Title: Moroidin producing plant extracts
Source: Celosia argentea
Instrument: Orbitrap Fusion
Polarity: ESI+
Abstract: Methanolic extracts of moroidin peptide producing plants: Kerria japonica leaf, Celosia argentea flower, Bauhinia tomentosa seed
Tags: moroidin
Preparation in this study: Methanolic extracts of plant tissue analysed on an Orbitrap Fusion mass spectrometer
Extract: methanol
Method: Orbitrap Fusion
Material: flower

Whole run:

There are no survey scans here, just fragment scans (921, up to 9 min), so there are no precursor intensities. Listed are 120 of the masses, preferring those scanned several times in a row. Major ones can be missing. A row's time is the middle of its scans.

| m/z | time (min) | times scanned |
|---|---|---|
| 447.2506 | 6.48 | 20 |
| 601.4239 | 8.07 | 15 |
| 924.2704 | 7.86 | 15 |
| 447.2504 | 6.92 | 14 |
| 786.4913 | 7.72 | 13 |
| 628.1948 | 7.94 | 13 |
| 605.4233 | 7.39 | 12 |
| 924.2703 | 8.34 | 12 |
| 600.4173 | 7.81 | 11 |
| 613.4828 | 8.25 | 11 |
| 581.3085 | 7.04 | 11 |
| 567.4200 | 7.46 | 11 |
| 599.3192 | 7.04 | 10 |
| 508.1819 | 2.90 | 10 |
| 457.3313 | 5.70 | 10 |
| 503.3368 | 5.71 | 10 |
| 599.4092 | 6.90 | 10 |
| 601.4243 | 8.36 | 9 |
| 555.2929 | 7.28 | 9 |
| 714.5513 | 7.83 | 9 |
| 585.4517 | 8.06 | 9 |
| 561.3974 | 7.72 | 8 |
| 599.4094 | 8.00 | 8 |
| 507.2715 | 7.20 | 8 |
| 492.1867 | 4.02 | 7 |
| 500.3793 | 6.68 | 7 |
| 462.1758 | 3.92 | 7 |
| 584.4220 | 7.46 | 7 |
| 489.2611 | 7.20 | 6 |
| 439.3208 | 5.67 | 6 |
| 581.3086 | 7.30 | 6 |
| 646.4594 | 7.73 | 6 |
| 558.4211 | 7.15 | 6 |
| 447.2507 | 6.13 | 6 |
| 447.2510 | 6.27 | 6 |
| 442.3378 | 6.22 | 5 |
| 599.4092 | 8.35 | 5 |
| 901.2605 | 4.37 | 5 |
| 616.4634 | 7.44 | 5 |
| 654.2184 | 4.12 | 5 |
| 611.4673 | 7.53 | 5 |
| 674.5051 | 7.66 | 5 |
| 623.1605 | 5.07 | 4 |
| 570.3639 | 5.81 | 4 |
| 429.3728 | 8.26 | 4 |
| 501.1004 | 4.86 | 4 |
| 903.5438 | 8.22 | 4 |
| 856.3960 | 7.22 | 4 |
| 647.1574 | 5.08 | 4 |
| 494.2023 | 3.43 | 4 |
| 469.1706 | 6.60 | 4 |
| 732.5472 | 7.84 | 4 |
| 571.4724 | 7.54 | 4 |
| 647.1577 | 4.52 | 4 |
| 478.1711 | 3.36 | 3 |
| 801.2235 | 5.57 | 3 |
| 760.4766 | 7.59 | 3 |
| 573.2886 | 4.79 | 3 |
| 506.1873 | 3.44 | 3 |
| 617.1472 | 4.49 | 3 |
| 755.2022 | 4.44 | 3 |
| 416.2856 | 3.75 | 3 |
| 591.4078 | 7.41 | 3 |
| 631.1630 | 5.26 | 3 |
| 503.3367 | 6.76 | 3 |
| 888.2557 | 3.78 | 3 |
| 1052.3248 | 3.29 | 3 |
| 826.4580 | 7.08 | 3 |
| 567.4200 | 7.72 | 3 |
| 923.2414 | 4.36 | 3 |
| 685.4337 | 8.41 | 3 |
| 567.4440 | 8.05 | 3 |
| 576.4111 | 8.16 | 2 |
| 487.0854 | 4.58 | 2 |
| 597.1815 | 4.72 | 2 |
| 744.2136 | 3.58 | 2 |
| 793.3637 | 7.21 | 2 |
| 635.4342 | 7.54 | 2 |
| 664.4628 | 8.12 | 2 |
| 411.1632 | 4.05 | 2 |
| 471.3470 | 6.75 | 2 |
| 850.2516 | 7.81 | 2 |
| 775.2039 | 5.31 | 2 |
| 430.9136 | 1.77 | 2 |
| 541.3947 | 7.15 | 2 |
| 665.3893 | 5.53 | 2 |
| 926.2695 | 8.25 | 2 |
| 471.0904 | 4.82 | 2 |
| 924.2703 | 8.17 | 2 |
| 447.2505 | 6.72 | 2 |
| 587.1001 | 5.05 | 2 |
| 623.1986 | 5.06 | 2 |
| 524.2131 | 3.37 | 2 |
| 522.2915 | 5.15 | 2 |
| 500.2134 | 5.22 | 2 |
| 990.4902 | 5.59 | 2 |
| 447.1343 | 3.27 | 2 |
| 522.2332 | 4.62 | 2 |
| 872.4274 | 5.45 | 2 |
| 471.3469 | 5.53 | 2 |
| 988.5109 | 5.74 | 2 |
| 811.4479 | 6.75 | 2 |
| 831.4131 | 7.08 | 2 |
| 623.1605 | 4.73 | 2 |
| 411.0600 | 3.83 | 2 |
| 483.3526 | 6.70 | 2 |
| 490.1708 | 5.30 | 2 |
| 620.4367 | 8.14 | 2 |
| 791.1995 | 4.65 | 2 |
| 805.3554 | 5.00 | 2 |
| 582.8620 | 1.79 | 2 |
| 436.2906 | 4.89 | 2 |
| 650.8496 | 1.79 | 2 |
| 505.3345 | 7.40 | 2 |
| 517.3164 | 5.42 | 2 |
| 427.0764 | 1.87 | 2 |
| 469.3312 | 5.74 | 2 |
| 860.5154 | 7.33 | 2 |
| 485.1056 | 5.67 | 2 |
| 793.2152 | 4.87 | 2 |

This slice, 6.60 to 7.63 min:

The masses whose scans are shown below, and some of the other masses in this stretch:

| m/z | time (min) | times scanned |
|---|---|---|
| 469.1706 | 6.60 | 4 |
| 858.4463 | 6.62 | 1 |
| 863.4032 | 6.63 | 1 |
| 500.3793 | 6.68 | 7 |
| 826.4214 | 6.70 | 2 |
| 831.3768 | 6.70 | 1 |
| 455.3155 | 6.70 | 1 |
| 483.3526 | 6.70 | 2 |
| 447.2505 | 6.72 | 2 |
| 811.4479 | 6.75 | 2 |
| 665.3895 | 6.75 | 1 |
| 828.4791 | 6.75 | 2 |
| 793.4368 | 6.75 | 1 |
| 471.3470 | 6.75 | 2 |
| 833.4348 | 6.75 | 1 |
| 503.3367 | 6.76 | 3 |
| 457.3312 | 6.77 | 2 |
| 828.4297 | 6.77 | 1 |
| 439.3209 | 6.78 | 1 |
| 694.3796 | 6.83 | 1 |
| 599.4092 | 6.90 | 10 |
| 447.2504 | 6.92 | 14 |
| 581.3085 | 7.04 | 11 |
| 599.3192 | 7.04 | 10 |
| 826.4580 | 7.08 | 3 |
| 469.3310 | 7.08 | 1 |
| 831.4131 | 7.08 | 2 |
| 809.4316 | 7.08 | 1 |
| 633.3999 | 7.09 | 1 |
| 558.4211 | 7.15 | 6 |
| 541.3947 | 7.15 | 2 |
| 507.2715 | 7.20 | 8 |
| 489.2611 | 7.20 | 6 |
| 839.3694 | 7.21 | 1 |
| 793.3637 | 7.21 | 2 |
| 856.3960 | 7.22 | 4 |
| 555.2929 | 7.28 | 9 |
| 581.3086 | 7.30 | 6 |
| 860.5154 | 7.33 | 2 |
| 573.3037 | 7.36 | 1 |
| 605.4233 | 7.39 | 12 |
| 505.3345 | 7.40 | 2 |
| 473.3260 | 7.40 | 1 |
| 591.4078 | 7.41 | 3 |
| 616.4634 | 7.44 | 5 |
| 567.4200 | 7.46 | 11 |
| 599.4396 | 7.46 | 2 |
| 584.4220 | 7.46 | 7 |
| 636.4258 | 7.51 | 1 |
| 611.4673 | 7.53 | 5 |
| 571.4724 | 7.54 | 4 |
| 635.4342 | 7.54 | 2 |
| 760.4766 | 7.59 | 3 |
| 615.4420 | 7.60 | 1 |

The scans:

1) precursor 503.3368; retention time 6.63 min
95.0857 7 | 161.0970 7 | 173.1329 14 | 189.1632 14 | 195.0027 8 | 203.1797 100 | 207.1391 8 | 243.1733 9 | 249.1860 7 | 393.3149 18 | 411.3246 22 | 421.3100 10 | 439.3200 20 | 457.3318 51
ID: [M+H]+ of C30H46O6; probably Medicagenic acid, CC1(C)CCC2(C(=O)O)CCC3(C)C(=CCC4C5(C)CC(O)C(O)C(C)(C(=O)O)C5CCC43C)C2C1 or a near isomer.
Assigned peaks:
  95.0857: C7H11+
  161.0970: C11H13O+
  173.1329: C13H17+
  189.1632: C14H21+
  203.1797: C15H23+
  207.1391: C13H19O2+
  249.1860: C16H25O2+
  393.3149: C28H41O+
  421.3100: C29H41O2+
  439.3200: C29H43O3+ (loss of CH2O2 + H2O)
  457.3318: C29H45O4+ (loss of CH2O2)
Possible structures for C30H46O6 [M+H]+ (probability):
  0.29 Medicagenic acid, CC1(C)CCC2(C(=O)O)CCC3(C)C(=CCC4C5(C)CC(O)C(O)C(C)(C(=O)O)C5CCC43C)C2C1
  0.71 none of these

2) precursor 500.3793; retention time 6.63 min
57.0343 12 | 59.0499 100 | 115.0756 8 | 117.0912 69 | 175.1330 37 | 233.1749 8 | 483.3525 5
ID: Likely PPG (8), CC(O)COC(C)COC(C)COC(C)COC(C)COC(C)COC(C)COC(C)CO (C24H50O9, [M+NH4]+). Likely class: Organooxygen compounds.
Assigned peaks:
  57.0343: C3H5O+
  59.0499: C3H7O+
  115.0756: C6H11O2+
  117.0912: C6H13O2+
  175.1330: C9H19O3+
  233.1749: C12H25O4+
  483.3525: C24H51O9+ (loss of NH3)
Possible structures for C24H50O9 [M+NH4]+ (probability):
  0.72 PPG (8), CC(O)COC(C)COC(C)COC(C)COC(C)COC(C)COC(C)COC(C)CO
  0.06 CC(O)COC(C)COC(C)COC(C)COCC(C)OCC(C)OCC(C)OCC(C)O
  0.22 none of these

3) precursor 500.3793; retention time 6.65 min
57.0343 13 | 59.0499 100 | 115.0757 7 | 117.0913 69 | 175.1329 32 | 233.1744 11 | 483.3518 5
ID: Likely PPG (8), CC(O)COC(C)COC(C)COC(C)COC(C)COC(C)COC(C)COC(C)CO (C24H50O9, [M+NH4]+). Likely class: Organooxygen compounds.
Assigned peaks:
  57.0343: C3H5O+
  59.0499: C3H7O+
  115.0757: C6H11O2+
  117.0913: C6H13O2+
  175.1329: C9H19O3+
  233.1744: C12H25O4+
  483.3518: C24H51O9+ (loss of NH3)
Possible structures for C24H50O9 [M+NH4]+ (probability):
  0.72 PPG (8), CC(O)COC(C)COC(C)COC(C)COC(C)COC(C)COC(C)COC(C)CO
  0.06 CC(O)COC(C)COC(C)COC(C)COCC(C)OCC(C)OCC(C)OCC(C)O
  0.22 none of these

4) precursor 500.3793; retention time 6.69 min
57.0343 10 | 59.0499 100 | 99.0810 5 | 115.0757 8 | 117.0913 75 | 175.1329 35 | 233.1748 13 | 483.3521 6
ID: Likely PPG (8), CC(O)COC(C)COC(C)COC(C)COC(C)COC(C)COC(C)COC(C)CO (C24H50O9, [M+NH4]+). Likely class: Organooxygen compounds.
Assigned peaks:
  57.0343: C3H5O+
  59.0499: C3H7O+
  99.0810: C6H11O+
  115.0757: C6H11O2+
  117.0913: C6H13O2+
  175.1329: C9H19O3+
  233.1748: C12H25O4+
  483.3521: C24H51O9+ (loss of NH3)
Possible structures for C24H50O9 [M+NH4]+ (probability):
  0.72 PPG (8), CC(O)COC(C)COC(C)COC(C)COC(C)COC(C)COC(C)COC(C)CO
  0.06 CC(O)COC(C)COC(C)COC(C)COCC(C)OCC(C)OCC(C)OCC(C)O
  0.22 none of these

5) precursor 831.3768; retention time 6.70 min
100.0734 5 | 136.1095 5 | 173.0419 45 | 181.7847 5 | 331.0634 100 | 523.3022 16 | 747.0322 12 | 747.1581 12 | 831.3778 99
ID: Tentative composition C41H60NaO16+.
Assigned peaks:
  173.0419: C5H10NaO5+
  331.0634: C11H16NaO10+
  523.3022: C30H44NaO6+
  831.3778: C41H60NaO16+ (precursor)

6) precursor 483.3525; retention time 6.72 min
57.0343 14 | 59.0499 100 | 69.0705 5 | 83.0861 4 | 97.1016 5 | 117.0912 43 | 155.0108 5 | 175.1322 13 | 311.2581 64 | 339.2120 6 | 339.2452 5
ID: Appears at about the same time as scan 2, and together they fit one molecule, C24H50O9, as [M+NH4]+ there and [M+H]+ here. [M+H]+ of C24H50O9; probably PPG (8), CC(O)COC(C)COC(C)COC(C)COC(C)COC(C)COC(C)COC(C)CO or a near isomer.
Assigned peaks:
  57.0343: C3H5O+
  59.0499: C3H7O+
  69.0705: C5H9+
  83.0861: C6H11+
  97.1016: C7H13+
  117.0912: C6H13O2+
  175.1322: C9H19O3+
Possible structures for C24H50O9 [M+H]+ (probability):
  0.41 PPG (8), CC(O)COC(C)COC(C)COC(C)COC(C)COC(C)COC(C)COC(C)CO
  0.13 CC(O)COC(C)COC(C)COC(C)COCC(C)OCC(C)OCC(C)OCC(C)O
  0.46 none of these

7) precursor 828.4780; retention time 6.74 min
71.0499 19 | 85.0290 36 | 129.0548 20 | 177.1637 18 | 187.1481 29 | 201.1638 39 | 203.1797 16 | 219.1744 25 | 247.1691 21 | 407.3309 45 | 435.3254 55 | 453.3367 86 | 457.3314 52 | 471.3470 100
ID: Low-mass fragments fit 129.0548 C6H9O3+, 85.0290 C4H5O2+.

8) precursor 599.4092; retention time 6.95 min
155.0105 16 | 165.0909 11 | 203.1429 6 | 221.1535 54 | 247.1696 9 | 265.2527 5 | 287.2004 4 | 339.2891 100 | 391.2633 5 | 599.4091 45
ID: Tentative composition C40H55O4+. This spectrum alone may not be enough to confirm it.
Assigned peaks:
  165.0909: C10H13O2+
  203.1429: C14H19O+
  221.1535: C14H21O2+
  247.1696: C16H23O2+
  265.2527: C18H33O+
  287.2004: C19H27O2+
  339.2891: C21H39O3+
  391.2633: C27H35O2+
  599.4091: C40H55O4+ (precursor)

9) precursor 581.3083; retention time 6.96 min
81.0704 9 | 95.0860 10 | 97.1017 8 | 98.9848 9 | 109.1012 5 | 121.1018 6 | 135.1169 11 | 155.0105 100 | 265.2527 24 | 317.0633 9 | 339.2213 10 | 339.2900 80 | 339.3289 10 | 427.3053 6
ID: A weak lead: LPI 18:1, C27H51O12P, [M+H-H2O]+.
Assigned peaks:
  81.0704: C6H9+
  95.0860: C7H11+
  97.1017: C7H13+
  98.9848: H4O4P+
  109.1012: C8H13+
  121.1018: C9H13+
  135.1169: C10H15+
  155.0105: C3H8O5P+
  265.2527: C18H33O+
  317.0633: C9H18O10P+
  339.2900: C21H39O3+
  427.3053: C24H43O6+

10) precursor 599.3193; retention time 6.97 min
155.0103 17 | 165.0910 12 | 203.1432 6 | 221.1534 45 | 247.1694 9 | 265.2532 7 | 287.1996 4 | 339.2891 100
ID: Appears at about the same time as scan 9, and the two masses fit one molecule, C27H51O12P, as [M+H-H2O]+ there and [M+H]+ here. That would make the ion C27H52O12P+.
Assigned peaks:
  155.0103: C3H8O5P+
  165.0910: C10H13O2+
  203.1432: C14H19O+
  221.1534: C14H21O2+
  247.1694: C16H23O2+
  265.2532: C18H33O+
  339.2891: C21H39O3+

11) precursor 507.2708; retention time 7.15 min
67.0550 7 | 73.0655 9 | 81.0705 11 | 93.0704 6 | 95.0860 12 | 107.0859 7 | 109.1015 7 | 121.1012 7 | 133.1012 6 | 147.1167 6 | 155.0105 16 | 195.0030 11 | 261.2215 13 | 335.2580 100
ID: Probably LPG 18:3, C24H43O9P, as [M+H]+.
Assigned peaks:
  67.0550: C5H7+
  73.0655: C4H9O+
  81.0705: C6H9+
  93.0704: C7H9+
  95.0860: C7H11+
  107.0859: C8H11+
  109.1015: C8H13+
  121.1012: C9H13+
  133.1012: C10H13+
  147.1167: C11H15+
  155.0105: C3H8O5P+
  261.2215: C18H29O+
  335.2580: C21H35O3+

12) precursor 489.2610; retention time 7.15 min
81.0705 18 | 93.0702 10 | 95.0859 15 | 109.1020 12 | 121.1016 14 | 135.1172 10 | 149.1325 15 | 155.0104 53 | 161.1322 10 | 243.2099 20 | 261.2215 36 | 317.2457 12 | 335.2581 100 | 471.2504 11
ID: Elutes with scan 11, and together they fit one molecule, C24H43O9P, as [M+H]+ there and [M+H-H2O]+ here. That would make the ion C24H42O8P+.
Assigned peaks:
  81.0705: C6H9+
  93.0702: C7H9+
  95.0859: C7H11+
  109.1020: C8H13+
  121.1016: C9H13+
  135.1172: C10H15+
  149.1325: C11H17+
  155.0104: C3H8O5P+
  161.1322: C12H17+
  261.2215: C18H29O+
  335.2581: C21H35O3+
  471.2504: C24H40O7P+ (loss of H2O)

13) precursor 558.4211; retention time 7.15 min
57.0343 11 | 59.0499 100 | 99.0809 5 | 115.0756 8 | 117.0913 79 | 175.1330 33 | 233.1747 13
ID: Likely PPG (9), CC(O)COC(C)COC(C)COC(C)COC(C)COC(C)COC(C)COC(C)COC(C)CO (C27H56O10, [M+NH4]+). Likely class: Organooxygen compounds.
Assigned peaks:
  57.0343: C3H5O+
  59.0499: C3H7O+
  99.0809: C6H11O+
  115.0756: C6H11O2+
  117.0913: C6H13O2+
  175.1330: C9H19O3+
  233.1747: C12H25O4+
Possible structures for C27H56O10 [M+NH4]+ (probability):
  0.86 PPG (9), CC(O)COC(C)COC(C)COC(C)COC(C)COC(C)COC(C)COC(C)COC(C)CO
  0.14 none of these

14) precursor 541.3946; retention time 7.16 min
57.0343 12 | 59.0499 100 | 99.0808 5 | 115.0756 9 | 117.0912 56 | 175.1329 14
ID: Comes out with scan 13, and together they fit one molecule, C27H56O10, as [M+NH4]+ there and [M+H]+ here. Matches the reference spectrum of PPG (9). Formula C27H56O10, ion [M+H]+, structure CC(COC(C)COC(C)COC(C)COC(C)CO)OCC(C)OCC(C)OCC(C)OCC(C)O. Class: Organooxygen compounds.
Assigned peaks:
  57.0343: C3H5O+
  59.0499: C3H7O+
  99.0808: C6H11O+
  115.0756: C6H11O2+
  117.0912: C6H13O2+
  175.1329: C9H19O3+

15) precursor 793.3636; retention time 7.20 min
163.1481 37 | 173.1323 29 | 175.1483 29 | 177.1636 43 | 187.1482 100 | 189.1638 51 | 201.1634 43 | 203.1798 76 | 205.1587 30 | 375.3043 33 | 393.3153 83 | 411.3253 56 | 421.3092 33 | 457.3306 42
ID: Low-mass fragments fit 173.1323 C13H17+, 163.1481 C12H19+.

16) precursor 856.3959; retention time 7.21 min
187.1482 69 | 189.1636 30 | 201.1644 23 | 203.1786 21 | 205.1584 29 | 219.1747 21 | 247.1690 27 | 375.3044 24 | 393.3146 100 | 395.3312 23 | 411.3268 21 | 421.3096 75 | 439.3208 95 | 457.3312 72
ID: Tentatively C=C1CCC2(C(=O)O)CCC3(C)C(=CCC4C5(C)CC(O)C(OC6OC(C(=O)O)C(O)C(OC7OC(C(=O)O)C(O)C(O)C7O)C6O)C(C)(C(=O)O)C5CCC43C)C2C1 or a related isomer (C41H58O18, [M+NH4]+).
Assigned peaks:
  187.1482: C14H19+
  189.1636: C14H21+
  201.1644: C15H21+
  205.1584: C14H21O+
  219.1747: C15H23O+
  247.1690: C16H23O2+
  375.3044: C28H39+
  393.3146: C28H41O+
  395.3312: C28H43O+
  411.3268: C28H43O2+
  421.3096: C29H41O2+
  439.3208: C29H43O3+
  457.3312: C29H45O4+
Possible structures for C41H58O18 [M+NH4]+ (probability):
  0.08 C=C1CCC2(C(=O)O)CCC3(C)C(=CCC4C5(C)CC(O)C(OC6OC(C(=O)O)C(O)C(OC7OC(C(=O)O)C(O)C(O)C7O)C6O)C(C)(C(=O)O)C5CCC43C)C2C1
  0.04 CC1(C)CCC2(C(=O)O)CCC3(C)C(=CCC4C5(C)CC(O)C(OC6OC(C(=O)O)C7OC(O)(C(=O)O)C(OCC(=O)O)OC7C6O)C(C)(C(=O)O)C5CCC43C)C2C1 (in silico)
  0.88 none of these

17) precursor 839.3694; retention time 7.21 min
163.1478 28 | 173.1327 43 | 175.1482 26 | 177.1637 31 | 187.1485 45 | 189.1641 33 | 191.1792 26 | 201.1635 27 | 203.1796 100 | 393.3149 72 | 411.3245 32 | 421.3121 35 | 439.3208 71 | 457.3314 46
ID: Elutes with scan 16, and the two masses fit one molecule, C41H58O18, as [M+NH4]+ there and [M+H]+ here. So this ion is probably C41H59O18+.
Assigned peaks:
  163.1478: C12H19+
  173.1327: C13H17+
  175.1482: C13H19+
  177.1637: C13H21+
  187.1485: C14H19+
  189.1641: C14H21+
  191.1792: C14H23+
  201.1635: C15H21+
  203.1796: C15H23+
  393.3149: C28H41O+
  439.3208: C29H43O3+
  457.3314: C29H45O4+

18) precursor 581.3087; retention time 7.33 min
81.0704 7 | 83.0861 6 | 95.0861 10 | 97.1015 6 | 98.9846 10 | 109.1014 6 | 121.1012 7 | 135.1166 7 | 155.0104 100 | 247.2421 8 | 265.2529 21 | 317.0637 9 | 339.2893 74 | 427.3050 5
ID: A weak lead: LPI 18:1, C27H51O12P, [M+H-H2O]+.
Assigned peaks:
  81.0704: C6H9+
  83.0861: C6H11+
  95.0861: C7H11+
  97.1015: C7H13+
  98.9846: H4O4P+
  109.1014: C8H13+
  121.1012: C9H13+
  135.1166: C10H15+
  155.0104: C3H8O5P+
  247.2421: C18H31+
  265.2529: C18H33O+
  317.0637: C9H18O10P+
  339.2893: C21H39O3+
  427.3050: C24H43O6+

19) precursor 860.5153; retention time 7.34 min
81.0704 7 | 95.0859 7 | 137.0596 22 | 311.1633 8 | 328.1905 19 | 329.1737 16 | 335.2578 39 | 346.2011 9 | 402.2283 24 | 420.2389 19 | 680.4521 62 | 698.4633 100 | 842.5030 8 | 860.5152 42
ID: Neutral losses: C6H10O5 to 698.4633, C6H12O6 to 680.4521. Low-mass fragments fit 95.0859 C7H11+, 81.0704 C6H9+.

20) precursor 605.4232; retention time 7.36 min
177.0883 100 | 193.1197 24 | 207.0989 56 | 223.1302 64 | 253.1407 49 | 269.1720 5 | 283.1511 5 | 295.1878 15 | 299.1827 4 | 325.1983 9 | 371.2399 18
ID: Candidate ion formulas, none certain: C30H62NaO10+ 0.30.

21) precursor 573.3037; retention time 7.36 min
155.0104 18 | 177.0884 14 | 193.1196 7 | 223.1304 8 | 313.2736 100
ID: Probably LPI 16:0, C25H49O12P, as [M+H]+.
Assigned peaks:
  155.0104: C3H8O5P+
  313.2736: C19H37O3+

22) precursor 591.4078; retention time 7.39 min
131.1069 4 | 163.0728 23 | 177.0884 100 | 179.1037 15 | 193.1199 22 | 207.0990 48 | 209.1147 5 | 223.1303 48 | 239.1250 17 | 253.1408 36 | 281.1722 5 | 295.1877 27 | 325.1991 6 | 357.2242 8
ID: Not annotated.

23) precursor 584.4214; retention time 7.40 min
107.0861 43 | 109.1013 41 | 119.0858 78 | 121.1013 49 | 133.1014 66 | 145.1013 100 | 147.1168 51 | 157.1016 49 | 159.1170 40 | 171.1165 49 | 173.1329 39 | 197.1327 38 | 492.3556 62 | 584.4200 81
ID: Candidate ion formulas, none certain: C38H54N3O2+ 0.36. Low-mass fragments fit 173.1329 C13H17+, 171.1165 C13H15+, 159.1170 C12H15+, 157.1016 C12H13+, 147.1168 C11H15+, 145.1013 C11H13+, 133.1014 C10H13+, 121.1013 C9H13+, 119.0858 C9H11+, 109.1013 C8H13+, 107.0861 C8H11+.

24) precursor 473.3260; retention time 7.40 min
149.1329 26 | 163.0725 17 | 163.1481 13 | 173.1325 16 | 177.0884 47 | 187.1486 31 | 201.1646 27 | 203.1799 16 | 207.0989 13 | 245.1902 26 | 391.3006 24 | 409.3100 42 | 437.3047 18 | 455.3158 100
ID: Likely formula C29H44O5 ([M+H]+, ion C29H45O5+).
Assigned peaks:
  149.1329: C11H17+
  163.1481: C12H19+
  173.1325: C13H17+
  187.1486: C14H19+
  201.1646: C15H21+
  203.1799: C15H23+
  245.1902: C17H25O+
  391.3006: C28H39O+
  409.3100: C28H41O2+ (loss of CH2O2 + H2O)
  437.3047: C29H41O3+ (loss of 2 H2O)
  455.3158: C29H43O4+ (loss of H2O)

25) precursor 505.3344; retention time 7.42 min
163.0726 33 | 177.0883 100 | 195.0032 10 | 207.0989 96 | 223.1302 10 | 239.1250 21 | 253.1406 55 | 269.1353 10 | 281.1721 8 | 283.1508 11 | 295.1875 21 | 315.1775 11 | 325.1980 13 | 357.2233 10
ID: Tentative composition C22H45N6O7+.
Assigned peaks:
  163.0726: C6H7N6+
  177.0883: C7H9N6+
  207.0989: C8H11N6O+
  223.1302: C9H15N6O+
  239.1250: C9H15N6O2+
  283.1508: C10H23N2O7+
  295.1875: C12H27N2O6+
  315.1775: C12H23N6O4+
  325.1980: C13H29N2O7+

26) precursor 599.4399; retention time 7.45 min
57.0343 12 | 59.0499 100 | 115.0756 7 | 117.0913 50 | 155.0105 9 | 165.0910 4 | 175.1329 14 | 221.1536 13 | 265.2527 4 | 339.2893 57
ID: Low-mass fragments fit 117.0913 C6H13O2+, 115.0756 C6H11O2+.

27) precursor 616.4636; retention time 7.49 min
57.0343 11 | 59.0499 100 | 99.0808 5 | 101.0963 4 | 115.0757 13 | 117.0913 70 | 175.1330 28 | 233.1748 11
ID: Likely PPG (10), CC(O)COC(C)COC(C)COC(C)COC(C)COC(C)COC(C)COC(C)COC(C)COC(C)CO (C30H62O11, [M+NH4]+). Likely class: Organooxygen compounds.
Assigned peaks:
  57.0343: C3H5O+
  59.0499: C3H7O+
  99.0808: C6H11O+
  101.0963: C6H13O+
  115.0757: C6H11O2+
  117.0913: C6H13O2+
  175.1330: C9H19O3+
  233.1748: C12H25O4+
Possible structures for C30H62O11 [M+NH4]+ (probability):
  0.81 PPG (10), CC(O)COC(C)COC(C)COC(C)COC(C)COC(C)COC(C)COC(C)COC(C)COC(C)CO
  0.06 CC(O)COC(C)COC(C)COC(C)COC(C)COCC(C)OCC(C)OCC(C)OCC(C)OCC(C)O
  0.13 none of these

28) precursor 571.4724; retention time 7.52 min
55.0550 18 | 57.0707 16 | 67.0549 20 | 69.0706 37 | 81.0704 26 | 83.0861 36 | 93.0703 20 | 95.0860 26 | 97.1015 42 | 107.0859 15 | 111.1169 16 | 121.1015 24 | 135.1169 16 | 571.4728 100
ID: Tentative composition C37H63O4+.
Assigned peaks:
  55.0550: C4H7+
  57.0707: C4H9+
  67.0549: C5H7+
  69.0706: C5H9+
  81.0704: C6H9+
  83.0861: C6H11+
  93.0703: C7H9+
  95.0860: C7H11+
  97.1015: C7H13+
  107.0859: C8H11+
  111.1169: C8H15+
  121.1015: C9H13+
  135.1169: C10H15+
  571.4728: C37H63O4+ (precursor)

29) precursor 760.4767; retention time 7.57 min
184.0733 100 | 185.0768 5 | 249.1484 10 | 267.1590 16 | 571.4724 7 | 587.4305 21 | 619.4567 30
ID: Tentative composition C39H71NO11P+.
Assigned peaks:
  184.0733: C5H15NO4P+
  249.1484: C15H21O3+
  267.1590: C15H23O4+
  571.4724: C37H63O4+
  619.4567: C37H63O7+

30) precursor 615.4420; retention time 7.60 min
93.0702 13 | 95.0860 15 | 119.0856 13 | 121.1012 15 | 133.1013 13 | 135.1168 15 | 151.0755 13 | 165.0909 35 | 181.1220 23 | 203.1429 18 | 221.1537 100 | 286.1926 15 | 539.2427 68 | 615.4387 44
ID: Tentative composition C41H59O4+.
Assigned peaks:
  93.0702: C7H9+
  95.0860: C7H11+
  119.0856: C9H11+
  121.1012: C9H13+
  133.1013: C10H13+
  135.1168: C10H15+
  151.0755: C9H11O2+
  165.0909: C10H13O2+
  181.1220: C11H17O2+
  203.1429: C14H19O+
  221.1537: C14H21O2+
  286.1926: C19H26O2+•
  615.4387: C41H59O4+ (precursor)

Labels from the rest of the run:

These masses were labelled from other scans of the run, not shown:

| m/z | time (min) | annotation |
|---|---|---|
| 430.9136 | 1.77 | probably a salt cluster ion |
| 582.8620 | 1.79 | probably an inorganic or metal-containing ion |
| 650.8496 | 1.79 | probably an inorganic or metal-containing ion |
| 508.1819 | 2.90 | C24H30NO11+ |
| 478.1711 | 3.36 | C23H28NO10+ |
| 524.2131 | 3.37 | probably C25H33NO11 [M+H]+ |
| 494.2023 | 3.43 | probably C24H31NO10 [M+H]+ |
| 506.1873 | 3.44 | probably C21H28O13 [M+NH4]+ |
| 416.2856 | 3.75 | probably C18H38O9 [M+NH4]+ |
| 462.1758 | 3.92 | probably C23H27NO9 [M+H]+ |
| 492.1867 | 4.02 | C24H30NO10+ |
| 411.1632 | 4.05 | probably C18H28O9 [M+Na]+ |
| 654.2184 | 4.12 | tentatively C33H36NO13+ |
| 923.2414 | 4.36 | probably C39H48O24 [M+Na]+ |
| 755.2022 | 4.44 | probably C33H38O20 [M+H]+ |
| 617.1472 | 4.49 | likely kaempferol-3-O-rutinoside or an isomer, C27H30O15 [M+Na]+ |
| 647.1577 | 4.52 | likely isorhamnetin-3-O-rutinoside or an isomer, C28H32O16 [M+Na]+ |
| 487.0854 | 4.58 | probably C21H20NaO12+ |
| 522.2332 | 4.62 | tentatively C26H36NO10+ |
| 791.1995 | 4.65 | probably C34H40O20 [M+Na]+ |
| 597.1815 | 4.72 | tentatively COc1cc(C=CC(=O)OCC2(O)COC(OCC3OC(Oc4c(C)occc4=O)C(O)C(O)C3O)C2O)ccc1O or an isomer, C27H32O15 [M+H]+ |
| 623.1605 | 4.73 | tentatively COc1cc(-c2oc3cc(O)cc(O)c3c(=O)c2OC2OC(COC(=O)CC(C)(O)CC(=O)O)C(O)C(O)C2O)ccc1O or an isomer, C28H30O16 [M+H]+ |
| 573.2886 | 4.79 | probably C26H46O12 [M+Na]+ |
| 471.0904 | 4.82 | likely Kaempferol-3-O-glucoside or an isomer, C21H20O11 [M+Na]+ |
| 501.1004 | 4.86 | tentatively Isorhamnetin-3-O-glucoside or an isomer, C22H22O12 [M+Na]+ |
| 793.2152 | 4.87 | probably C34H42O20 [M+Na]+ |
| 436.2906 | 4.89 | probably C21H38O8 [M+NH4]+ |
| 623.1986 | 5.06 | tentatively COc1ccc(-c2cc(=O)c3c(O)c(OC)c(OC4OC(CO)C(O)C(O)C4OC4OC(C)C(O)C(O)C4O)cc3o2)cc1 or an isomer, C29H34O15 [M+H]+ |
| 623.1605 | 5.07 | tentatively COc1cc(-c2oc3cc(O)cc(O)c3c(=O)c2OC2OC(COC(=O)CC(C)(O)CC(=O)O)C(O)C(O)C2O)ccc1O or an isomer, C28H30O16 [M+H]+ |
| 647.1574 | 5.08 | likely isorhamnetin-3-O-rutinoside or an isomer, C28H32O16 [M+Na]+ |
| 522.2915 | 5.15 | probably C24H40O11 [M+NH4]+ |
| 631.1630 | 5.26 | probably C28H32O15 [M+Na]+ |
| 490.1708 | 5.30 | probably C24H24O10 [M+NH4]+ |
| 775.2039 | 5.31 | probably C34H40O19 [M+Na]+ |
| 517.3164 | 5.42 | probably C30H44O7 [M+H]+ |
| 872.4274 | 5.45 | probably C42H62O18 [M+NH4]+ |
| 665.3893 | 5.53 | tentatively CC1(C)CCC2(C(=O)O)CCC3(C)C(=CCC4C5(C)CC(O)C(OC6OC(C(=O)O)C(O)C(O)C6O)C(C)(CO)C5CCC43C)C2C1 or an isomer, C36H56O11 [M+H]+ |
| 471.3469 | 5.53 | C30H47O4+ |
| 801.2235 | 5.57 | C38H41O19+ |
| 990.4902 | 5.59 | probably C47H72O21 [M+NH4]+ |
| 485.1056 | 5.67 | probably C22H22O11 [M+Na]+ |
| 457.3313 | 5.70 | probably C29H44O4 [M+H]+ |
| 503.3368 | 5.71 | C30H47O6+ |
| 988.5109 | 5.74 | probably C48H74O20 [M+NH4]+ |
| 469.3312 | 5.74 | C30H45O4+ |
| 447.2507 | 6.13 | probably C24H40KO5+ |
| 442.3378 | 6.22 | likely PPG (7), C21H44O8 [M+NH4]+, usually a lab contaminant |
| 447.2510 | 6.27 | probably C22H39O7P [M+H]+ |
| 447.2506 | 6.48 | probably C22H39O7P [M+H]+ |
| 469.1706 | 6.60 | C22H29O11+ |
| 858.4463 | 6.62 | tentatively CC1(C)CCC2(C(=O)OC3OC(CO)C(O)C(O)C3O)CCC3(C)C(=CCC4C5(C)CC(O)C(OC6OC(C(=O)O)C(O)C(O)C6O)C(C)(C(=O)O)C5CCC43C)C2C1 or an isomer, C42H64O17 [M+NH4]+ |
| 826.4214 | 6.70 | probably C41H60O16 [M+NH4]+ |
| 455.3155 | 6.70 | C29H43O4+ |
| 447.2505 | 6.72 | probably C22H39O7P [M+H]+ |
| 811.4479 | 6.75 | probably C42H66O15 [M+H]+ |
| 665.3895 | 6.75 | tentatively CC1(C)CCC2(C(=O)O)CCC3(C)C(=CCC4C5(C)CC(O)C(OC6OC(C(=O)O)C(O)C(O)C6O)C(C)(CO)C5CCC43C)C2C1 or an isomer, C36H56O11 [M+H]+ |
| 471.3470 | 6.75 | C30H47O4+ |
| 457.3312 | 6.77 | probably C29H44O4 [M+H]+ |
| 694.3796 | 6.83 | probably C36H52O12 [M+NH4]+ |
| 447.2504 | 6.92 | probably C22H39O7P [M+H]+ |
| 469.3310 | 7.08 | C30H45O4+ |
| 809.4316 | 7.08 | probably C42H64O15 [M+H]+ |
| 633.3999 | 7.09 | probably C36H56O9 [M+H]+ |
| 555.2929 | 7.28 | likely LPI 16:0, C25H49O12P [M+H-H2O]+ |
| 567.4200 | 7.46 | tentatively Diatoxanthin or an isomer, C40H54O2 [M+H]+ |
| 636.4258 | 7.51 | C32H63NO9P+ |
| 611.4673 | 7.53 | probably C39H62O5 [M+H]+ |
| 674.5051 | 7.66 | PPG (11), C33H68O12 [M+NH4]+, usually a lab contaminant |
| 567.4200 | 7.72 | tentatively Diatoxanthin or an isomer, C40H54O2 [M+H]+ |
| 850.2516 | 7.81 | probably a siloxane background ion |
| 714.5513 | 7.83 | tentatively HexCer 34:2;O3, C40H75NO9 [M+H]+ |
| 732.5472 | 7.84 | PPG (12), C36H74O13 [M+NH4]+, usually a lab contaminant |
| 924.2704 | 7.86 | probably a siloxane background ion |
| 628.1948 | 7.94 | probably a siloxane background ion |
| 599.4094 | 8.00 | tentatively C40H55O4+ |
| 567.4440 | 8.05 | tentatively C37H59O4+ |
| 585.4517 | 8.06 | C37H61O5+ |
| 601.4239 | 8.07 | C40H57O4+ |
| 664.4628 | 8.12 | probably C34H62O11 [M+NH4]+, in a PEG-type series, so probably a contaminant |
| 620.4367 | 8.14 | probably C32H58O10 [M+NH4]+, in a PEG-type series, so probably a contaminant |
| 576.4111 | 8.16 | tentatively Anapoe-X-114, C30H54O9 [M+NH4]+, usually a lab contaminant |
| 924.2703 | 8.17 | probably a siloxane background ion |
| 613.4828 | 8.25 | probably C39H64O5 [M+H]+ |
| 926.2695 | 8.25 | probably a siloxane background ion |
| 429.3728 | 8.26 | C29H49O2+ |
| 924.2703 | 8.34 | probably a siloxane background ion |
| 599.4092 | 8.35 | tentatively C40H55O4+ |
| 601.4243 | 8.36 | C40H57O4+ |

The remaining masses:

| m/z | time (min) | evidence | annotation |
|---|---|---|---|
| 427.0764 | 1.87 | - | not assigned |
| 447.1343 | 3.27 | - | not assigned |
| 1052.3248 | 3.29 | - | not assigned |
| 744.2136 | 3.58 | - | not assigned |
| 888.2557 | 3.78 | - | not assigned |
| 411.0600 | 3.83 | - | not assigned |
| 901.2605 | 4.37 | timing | probably [M+H]+ of the molecule that gives 923.2414 (C39H48O24) |
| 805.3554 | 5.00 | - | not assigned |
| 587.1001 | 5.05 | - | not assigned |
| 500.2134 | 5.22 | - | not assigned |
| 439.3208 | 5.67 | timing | probably [M+H-H2O]+ of the molecule that gives 457.3313 (C29H44O4) |
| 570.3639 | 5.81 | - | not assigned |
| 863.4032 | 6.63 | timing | probably [M+Na]+ of the molecule that gives 858.4463 (C42H64O17) |
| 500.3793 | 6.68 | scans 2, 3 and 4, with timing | probably [M+NH4]+ of the molecule that gives 483.3526 (likely PPG (8) or an isomer), usually a lab contaminant |
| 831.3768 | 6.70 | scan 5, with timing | probably [M+Na]+ of the molecule that gives 826.4214 (C41H60O16) |
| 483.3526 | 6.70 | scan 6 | likely PPG (8) or an isomer, C24H50O9 [M+H]+, usually a lab contaminant |
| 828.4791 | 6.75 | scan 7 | not assigned |
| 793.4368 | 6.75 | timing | probably [M+H-H2O]+ of the molecule that gives 811.4479 (C42H66O15) |
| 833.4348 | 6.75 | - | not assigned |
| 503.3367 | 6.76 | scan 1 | likely Medicagenic acid or an isomer, C30H46O6 [M+H]+ |
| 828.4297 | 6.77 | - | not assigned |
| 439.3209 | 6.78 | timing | probably [M+H-H2O]+ of the molecule that gives 457.3312 (C29H44O4) |
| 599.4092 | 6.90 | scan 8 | tentatively C40H55O4+ |
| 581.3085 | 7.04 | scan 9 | tentatively LPI 18:1, C27H51O12P [M+H-H2O]+ |
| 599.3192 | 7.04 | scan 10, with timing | probably [M+H]+ of the molecule that gives 581.3085 (tentatively LPI 18:1) |
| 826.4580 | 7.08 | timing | probably [M+NH4]+ of the molecule that gives 809.4316 (C42H64O15) |
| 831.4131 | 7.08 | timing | probably [M+Na]+ of the molecule that gives 809.4316 (C42H64O15) |
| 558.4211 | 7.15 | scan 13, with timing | probably [M+NH4]+ of the molecule that gives 541.3947 (putatively PPG (9)), usually a lab contaminant |
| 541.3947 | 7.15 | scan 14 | putatively PPG (9), C27H56O10 [M+H]+, usually a lab contaminant |
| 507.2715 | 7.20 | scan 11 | likely LPG 18:3, C24H43O9P [M+H]+ |
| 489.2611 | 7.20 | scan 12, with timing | probably [M+H-H2O]+ of the molecule that gives 507.2715 (likely LPG 18:3) |
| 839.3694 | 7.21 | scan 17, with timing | probably [M+H]+ of the molecule that gives 856.3960 (C41H58O18) |
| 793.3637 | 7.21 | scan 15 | not assigned |
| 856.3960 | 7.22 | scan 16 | tentatively C=C1CCC2(C(=O)O)CCC3(C)C(=CCC4C5(C)CC(O)C(OC6OC(C(=O)O)C(O)C(OC7OC(C(=O)O)C(O)C(O)C7O)C6O)C(C)(C(=O)O)C5CCC43C)C2C1 or an isomer, C41H58O18 [M+NH4]+ |
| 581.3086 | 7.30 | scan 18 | tentatively LPI 18:1, C27H51O12P [M+H-H2O]+ |
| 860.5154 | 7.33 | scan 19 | not assigned |
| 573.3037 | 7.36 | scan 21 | likely LPI 16:0, C25H49O12P [M+H]+ |
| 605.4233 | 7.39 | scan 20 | not assigned |
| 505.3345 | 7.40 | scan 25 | tentatively C22H45N6O7+ |
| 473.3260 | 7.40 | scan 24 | probably C29H44O5 [M+H]+ |
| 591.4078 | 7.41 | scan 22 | not assigned |
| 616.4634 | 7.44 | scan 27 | likely PPG (10), C30H62O11 [M+NH4]+, usually a lab contaminant |
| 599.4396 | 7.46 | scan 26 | not assigned |
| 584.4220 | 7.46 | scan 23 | not assigned |
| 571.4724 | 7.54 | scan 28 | tentatively C37H63O4+ |
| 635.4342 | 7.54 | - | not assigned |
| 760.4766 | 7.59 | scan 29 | tentatively C39H71NO11P+ |
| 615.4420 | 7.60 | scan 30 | tentatively C41H59O4+ |
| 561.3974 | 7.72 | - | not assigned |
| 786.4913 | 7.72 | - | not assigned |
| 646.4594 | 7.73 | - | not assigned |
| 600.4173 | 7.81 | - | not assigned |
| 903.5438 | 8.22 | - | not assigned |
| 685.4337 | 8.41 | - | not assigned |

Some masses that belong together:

- At 4.36 min, 2 masses probably come from one molecule, C39H48O24: 923.2414 [M+Na]+ and 901.2605 [M+H]+.
- At 5.70 min, 2 masses probably come from one molecule, C29H44O4: 457.3313 [M+H]+ and 439.3208 [M+H-H2O]+.
- At 6.62 min, 2 masses probably come from one molecule, tentatively CC1(C)CCC2(C(=O)OC3OC(CO)C(O)C(O)C3O)CCC3(C)C(=CCC4C5(C)CC(O)C(OC6OC(C(=O)O)C(O)C(O)C6O)C(C)(C(=O)O)C5CCC43C)C2C1 or an isomer (C42H64O17): 858.4463 [M+NH4]+ and 863.4032 [M+Na]+.
- At 6.70 min, 2 masses probably come from one molecule, C41H60O16: 826.4214 [M+NH4]+ and 831.3768 [M+Na]+.
- At 6.70 min, 2 masses probably come from one molecule, likely PPG (8) or an isomer (C24H50O9), usually a lab contaminant: 483.3526 [M+H]+ and 500.3793 [M+NH4]+.
- At 6.75 min, 2 masses probably come from one molecule, C42H66O15: 811.4479 [M+H]+ and 793.4368 [M+H-H2O]+.
- At 6.77 min, 2 masses probably come from one molecule, C29H44O4: 457.3312 [M+H]+ and 439.3209 [M+H-H2O]+.
- At 7.04 min, 2 masses probably come from one molecule, tentatively LPI 18:1 (C27H51O12P): 581.3085 [M+H-H2O]+ and 599.3192 [M+H]+.
- At 7.08 min, 3 masses probably come from one molecule, C42H64O15: 809.4316 [M+H]+, 831.4131 [M+Na]+ and 826.4580 [M+NH4]+.
- At 7.15 min, 2 masses probably come from one molecule, putatively PPG (9) (C27H56O10), usually a lab contaminant: 541.3947 [M+H]+ and 558.4211 [M+NH4]+.
- At 7.20 min, 2 masses probably come from one molecule, likely LPG 18:3 (C24H43O9P): 507.2715 [M+H]+ and 489.2611 [M+H-H2O]+.
- At 7.22 min, 2 masses probably come from one molecule, tentatively C=C1CCC2(C(=O)O)CCC3(C)C(=CCC4C5(C)CC(O)C(OC6OC(C(=O)O)C(O)C(OC7OC(C(=O)O)C(O)C(O)C7O)C6O)C(C)(C(=O)O)C5CCC43C)C2C1 or an isomer (C41H58O18): 856.3960 [M+NH4]+ and 839.3694 [M+H]+.